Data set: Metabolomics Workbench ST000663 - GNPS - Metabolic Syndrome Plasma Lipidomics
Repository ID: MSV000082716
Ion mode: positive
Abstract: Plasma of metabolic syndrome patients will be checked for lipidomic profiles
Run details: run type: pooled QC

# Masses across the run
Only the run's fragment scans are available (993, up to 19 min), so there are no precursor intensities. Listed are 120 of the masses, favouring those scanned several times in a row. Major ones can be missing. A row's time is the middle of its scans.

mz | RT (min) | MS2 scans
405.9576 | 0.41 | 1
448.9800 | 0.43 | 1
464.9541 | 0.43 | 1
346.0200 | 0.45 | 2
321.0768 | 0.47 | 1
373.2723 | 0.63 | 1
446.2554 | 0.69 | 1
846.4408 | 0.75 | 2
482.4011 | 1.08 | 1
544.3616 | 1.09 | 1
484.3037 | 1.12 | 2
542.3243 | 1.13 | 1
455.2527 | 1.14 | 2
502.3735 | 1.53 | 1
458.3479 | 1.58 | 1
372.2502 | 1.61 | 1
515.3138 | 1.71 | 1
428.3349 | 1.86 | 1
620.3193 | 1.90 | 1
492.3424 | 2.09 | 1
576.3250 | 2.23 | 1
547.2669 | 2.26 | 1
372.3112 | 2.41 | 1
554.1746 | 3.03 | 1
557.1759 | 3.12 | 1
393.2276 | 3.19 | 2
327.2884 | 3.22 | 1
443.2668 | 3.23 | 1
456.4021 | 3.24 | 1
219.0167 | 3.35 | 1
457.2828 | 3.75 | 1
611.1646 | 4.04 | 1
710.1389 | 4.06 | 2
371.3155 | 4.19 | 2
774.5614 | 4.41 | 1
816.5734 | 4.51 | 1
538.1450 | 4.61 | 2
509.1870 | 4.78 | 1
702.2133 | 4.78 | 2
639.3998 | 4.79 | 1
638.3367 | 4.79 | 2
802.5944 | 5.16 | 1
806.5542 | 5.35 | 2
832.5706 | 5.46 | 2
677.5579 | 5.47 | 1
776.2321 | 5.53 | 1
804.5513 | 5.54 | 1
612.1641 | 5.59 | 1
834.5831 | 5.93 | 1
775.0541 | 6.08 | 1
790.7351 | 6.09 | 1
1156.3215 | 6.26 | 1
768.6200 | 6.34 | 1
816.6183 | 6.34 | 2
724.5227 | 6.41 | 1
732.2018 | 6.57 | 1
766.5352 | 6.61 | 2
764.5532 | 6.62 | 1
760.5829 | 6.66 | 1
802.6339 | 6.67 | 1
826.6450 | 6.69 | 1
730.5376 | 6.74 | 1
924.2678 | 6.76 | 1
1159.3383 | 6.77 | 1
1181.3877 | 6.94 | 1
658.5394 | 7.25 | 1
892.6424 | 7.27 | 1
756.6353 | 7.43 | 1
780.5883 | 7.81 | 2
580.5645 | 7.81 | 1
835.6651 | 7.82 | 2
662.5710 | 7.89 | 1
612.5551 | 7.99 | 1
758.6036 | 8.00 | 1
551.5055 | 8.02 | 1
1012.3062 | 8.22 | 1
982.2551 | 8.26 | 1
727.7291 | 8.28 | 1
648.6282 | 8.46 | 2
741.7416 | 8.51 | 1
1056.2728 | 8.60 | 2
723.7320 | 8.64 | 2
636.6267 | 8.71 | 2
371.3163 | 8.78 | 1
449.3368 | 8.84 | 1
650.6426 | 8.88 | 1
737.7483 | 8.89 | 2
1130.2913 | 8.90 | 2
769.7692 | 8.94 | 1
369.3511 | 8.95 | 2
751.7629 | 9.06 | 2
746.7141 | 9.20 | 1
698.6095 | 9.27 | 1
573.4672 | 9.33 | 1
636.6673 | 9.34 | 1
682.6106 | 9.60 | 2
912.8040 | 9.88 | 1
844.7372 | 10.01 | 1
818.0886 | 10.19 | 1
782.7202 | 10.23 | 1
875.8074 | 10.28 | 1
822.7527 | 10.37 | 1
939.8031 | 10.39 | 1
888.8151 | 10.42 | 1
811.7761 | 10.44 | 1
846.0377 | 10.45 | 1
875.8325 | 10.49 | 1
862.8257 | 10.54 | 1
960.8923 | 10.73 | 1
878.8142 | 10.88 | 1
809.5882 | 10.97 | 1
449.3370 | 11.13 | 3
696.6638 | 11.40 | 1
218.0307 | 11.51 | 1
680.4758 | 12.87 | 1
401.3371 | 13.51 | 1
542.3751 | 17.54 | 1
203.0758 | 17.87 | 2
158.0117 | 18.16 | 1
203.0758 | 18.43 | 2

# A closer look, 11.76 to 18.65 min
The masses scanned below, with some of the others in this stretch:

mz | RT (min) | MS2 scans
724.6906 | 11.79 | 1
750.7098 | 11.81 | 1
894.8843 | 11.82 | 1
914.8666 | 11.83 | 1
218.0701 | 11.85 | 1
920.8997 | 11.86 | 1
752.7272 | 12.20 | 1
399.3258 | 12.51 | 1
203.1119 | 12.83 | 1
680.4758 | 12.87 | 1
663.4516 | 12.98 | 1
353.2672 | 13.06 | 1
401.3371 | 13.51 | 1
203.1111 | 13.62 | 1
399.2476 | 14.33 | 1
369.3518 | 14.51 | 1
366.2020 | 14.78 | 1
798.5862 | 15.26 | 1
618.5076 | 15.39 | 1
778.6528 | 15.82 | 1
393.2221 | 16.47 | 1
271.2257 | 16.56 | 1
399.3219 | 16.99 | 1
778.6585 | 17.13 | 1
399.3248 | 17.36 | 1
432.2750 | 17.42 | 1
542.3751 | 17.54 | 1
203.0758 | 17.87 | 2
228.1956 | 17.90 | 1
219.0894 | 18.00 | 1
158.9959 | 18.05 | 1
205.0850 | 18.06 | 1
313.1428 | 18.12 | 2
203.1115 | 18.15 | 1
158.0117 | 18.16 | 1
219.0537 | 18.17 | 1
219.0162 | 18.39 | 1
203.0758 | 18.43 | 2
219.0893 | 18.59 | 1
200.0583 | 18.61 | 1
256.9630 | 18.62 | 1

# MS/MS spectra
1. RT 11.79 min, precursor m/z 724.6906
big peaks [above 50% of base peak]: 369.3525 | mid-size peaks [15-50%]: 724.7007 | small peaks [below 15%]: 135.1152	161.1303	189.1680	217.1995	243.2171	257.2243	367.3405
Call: Formula: undetermined. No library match.

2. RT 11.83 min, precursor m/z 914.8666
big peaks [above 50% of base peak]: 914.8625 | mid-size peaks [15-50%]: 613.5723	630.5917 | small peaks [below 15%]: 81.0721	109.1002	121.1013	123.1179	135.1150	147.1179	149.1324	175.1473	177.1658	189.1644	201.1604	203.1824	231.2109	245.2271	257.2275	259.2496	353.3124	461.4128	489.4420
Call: Ion formula probably C63H112NO2+.
Assigned peaks: m/z 109.1002 C8H13+ | m/z 121.1013 C9H13+ | m/z 123.1179 C9H15+ | m/z 147.1179 C11H15+ | m/z 149.1324 C11H17+ | m/z 175.1473 C13H19+ | m/z 189.1644 C14H21+ | m/z 231.2109 C17H27+ | m/z 245.2271 C18H29+ | m/z 257.2275 C19H29+ | m/z 461.4128 C34H53+ | m/z 613.5723 C45H73+ | m/z 914.8625 C63H112NO2+ (precursor)
Ranked candidates for C63H108O2 [M+NH4]+: 0.40 CCCCCCCCCCCCCCCCCC(=O)OCC=C(C)CCC=C(C)CCC=C(C)CCC=C(C)CCC=C(C)CCC=C(C)CCC=C(C)CCC=C(C)CCC=C(C)C | 0.60 other

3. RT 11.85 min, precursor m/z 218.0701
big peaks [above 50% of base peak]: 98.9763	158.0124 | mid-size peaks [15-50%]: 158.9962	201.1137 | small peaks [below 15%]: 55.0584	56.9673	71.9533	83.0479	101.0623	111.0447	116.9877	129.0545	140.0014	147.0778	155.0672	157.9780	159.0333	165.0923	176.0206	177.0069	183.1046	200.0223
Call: Likely calcium adduct ion: CaC7H16NO4+.

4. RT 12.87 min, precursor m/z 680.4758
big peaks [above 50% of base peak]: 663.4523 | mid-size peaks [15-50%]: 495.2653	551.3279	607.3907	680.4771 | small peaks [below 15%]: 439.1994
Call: Likely Tris(2,4-di-tert-butylphenyl)phosphate, CC(C)(C)c1ccc(OP(=O)(Oc2ccc(C(C)(C)C)cc2C(C)(C)C)Oc2ccc(C(C)(C)C)cc2C(C)(C)C)c(C(C)(C)C)c1 or a close isomer (C42H63O4P, [M+NH4]+). Likely class: Organic phosphoric acids and derivatives.
Assigned peaks: m/z 495.2653 C30H40O4P+ | m/z 551.3279 C34H48O4P+ | m/z 607.3907 C38H56O4P+ (loss of C4H11N) | m/z 663.4523 C42H64O4P+ (loss of NH3) | m/z 680.4771 C42H67NO4P+ (precursor)
Ranked candidates for C42H63O4P [M+NH4]+: 0.36 Tris(2,4-di-tert-butylphenyl)phosphate, CC(C)(C)c1ccc(OP(=O)(Oc2ccc(C(C)(C)C)cc2C(C)(C)C)Oc2ccc(C(C)(C)C)cc2C(C)(C)C)c(C(C)(C)C)c1 | 0.04 tris(3,5-ditert-butylphenyl) phosphate, CC(C)(C)c1cc(OP(=O)(Oc2cc(C(C)(C)C)cc(C(C)(C)C)c2)Oc2cc(C(C)(C)C)cc(C(C)(C)C)c2)cc(C(C)(C)C)c1 | 0.60 other

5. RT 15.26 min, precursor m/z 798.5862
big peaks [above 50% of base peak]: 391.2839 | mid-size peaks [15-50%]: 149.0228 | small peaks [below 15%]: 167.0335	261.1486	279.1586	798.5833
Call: Ion formula probably C48H80NO8+. This ion alone may not settle the call.
Assigned peaks: m/z 149.0228 C8H5O3+ | m/z 167.0335 C8H7O4+ | m/z 261.1486 C16H21O3+ | m/z 279.1586 C16H23O4+ | m/z 391.2839 C24H39O4+ | m/z 798.5833 C48H80NO8+ (precursor)

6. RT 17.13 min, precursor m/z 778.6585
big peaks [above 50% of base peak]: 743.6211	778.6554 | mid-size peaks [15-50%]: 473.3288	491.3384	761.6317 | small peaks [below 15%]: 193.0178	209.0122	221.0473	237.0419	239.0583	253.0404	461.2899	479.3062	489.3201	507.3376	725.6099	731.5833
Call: Precursor loses NH3 to 761.6317, H2O + NH3 to 743.6211. Formula: undetermined. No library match.

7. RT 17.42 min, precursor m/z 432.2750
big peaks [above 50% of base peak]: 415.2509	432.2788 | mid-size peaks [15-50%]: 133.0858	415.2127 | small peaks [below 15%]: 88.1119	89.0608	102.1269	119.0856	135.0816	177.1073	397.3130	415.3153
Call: Precursor loses NH3 to 415.2509. Candidate ion formulas, none certain: C25H38NO5+, score 0.73; C22H42NO5S+, score 0.13. Under C25H38NO5+: fragment formulas: 415.2509 C25H35O5+, 135.0816 C9H11O+, 119.0856 C9H11+. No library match.

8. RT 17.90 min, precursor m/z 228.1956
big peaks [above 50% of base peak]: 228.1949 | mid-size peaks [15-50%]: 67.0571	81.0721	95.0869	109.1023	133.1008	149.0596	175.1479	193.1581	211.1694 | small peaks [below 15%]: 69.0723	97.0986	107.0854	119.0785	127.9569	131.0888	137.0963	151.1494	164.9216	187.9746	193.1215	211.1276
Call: The ion is C13H26NO2+. This scan alone may not settle the call.

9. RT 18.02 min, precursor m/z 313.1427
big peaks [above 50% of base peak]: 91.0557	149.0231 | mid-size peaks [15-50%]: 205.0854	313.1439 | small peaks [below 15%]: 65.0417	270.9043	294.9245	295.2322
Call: Likely Benzyl butyl phthalate, CCCCOC(=O)c1ccccc1C(=O)OCc1ccccc1 or a close isomer (C19H20O4, [M+H]+). Likely class: Benzene and substituted derivatives. This scan alone may not settle the call.
Assigned peaks: m/z 149.0231 C8H5O3+ | m/z 205.0854 C12H13O3+ | m/z 313.1439 C19H21O4+ (precursor)

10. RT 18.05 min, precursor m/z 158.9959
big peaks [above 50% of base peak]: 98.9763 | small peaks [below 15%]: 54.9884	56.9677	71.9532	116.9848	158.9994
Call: Likely inorganic or metal-containing ion.

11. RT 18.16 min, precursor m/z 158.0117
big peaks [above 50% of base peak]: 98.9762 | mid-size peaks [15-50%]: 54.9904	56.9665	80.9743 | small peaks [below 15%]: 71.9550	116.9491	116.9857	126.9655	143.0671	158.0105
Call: Likely inorganic or metal-containing ion.

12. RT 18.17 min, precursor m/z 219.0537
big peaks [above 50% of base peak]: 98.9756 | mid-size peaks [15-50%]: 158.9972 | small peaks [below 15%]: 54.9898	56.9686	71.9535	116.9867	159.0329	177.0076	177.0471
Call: Likely metal adduct ion.

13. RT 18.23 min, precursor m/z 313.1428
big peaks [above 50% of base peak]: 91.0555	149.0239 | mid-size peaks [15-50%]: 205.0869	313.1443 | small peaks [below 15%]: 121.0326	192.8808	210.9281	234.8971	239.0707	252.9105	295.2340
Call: Likely Benzyl butyl phthalate, CCCCOC(=O)c1ccccc1C(=O)OCc1ccccc1 or a close isomer (C19H20O4, [M+H]+). Likely class: Benzene and substituted derivatives. This scan alone may not settle the call.
Assigned peaks: m/z 149.0239 C8H5O3+ | m/z 205.0869 C12H13O3+ | m/z 313.1443 C19H21O4+ (precursor)

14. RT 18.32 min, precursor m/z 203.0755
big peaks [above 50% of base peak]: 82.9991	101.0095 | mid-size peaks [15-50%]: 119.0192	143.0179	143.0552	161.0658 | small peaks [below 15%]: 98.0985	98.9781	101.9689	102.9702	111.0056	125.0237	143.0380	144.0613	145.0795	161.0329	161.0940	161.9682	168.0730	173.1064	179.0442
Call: Precursor loses C2H2O to 161.0658, C2H4O2 to 143.0552. Formula: undetermined. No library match.

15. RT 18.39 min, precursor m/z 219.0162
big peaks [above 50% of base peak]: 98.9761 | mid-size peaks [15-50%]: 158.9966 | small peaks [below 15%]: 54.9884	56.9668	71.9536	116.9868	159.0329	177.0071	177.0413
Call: Likely metal adduct ion.

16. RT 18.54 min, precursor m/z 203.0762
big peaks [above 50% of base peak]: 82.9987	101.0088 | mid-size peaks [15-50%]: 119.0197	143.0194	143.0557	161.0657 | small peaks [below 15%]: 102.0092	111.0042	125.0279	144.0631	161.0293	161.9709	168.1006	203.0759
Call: Precursor loses C2H2O to 161.0657, C2H4O2 to 143.0557. Formula: undetermined. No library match.

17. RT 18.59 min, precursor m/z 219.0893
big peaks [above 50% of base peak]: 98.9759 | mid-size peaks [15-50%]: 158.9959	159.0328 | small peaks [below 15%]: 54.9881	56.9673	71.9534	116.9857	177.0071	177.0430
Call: Likely metal adduct ion.

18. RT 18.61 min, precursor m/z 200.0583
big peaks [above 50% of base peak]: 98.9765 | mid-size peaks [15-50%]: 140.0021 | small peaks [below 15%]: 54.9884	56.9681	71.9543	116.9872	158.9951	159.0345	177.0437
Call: Likely calcium adduct ion: CaC7H14NO3+.

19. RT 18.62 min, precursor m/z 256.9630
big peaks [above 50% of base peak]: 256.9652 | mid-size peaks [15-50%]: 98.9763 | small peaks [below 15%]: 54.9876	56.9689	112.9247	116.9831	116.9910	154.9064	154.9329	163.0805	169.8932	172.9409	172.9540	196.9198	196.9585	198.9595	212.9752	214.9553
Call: Likely inorganic or metal-containing ion.

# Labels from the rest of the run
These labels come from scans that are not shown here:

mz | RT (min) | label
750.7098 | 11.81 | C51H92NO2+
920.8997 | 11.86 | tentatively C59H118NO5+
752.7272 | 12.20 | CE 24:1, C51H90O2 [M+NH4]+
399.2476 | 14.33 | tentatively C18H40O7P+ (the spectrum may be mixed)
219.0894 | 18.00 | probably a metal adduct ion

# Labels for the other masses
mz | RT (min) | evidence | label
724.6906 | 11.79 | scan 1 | no label
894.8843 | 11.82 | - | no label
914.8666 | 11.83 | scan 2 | tentatively C63H112NO2+
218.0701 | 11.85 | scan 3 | probably a calcium adduct ion
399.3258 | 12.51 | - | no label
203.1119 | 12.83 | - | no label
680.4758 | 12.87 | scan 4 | likely Tris(2,4-di-tert-butylphenyl)phosphate or an isomer, C42H63O4P [M+NH4]+, usually a lab contaminant
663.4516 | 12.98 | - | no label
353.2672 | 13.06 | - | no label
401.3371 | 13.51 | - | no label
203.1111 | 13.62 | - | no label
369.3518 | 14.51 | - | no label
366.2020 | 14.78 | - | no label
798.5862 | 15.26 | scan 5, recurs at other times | tentatively C48H80NO8+ (perhaps background, or a peak's tail)
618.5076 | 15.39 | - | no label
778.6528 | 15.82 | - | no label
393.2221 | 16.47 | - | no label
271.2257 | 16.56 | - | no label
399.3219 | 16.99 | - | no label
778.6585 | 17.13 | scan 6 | no label
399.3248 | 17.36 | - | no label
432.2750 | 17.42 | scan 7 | no label
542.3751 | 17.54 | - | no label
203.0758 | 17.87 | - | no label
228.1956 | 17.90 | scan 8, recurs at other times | probably C13H26NO2+ (perhaps background, or a peak's tail)
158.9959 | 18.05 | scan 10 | probably an inorganic or metal-containing ion
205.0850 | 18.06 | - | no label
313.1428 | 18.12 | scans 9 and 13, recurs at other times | likely Benzyl butyl phthalate or an isomer, C19H20O4 [M+H]+, usually a lab contaminant (perhaps background, or a peak's tail)
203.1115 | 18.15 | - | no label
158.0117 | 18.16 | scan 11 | probably an inorganic or metal-containing ion
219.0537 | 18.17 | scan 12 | probably a metal adduct ion
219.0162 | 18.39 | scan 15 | probably a metal adduct ion
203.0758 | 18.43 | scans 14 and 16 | no label
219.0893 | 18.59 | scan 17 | probably a metal adduct ion
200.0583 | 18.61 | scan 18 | probably a calcium adduct ion
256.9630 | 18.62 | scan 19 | probably an inorganic or metal-containing ion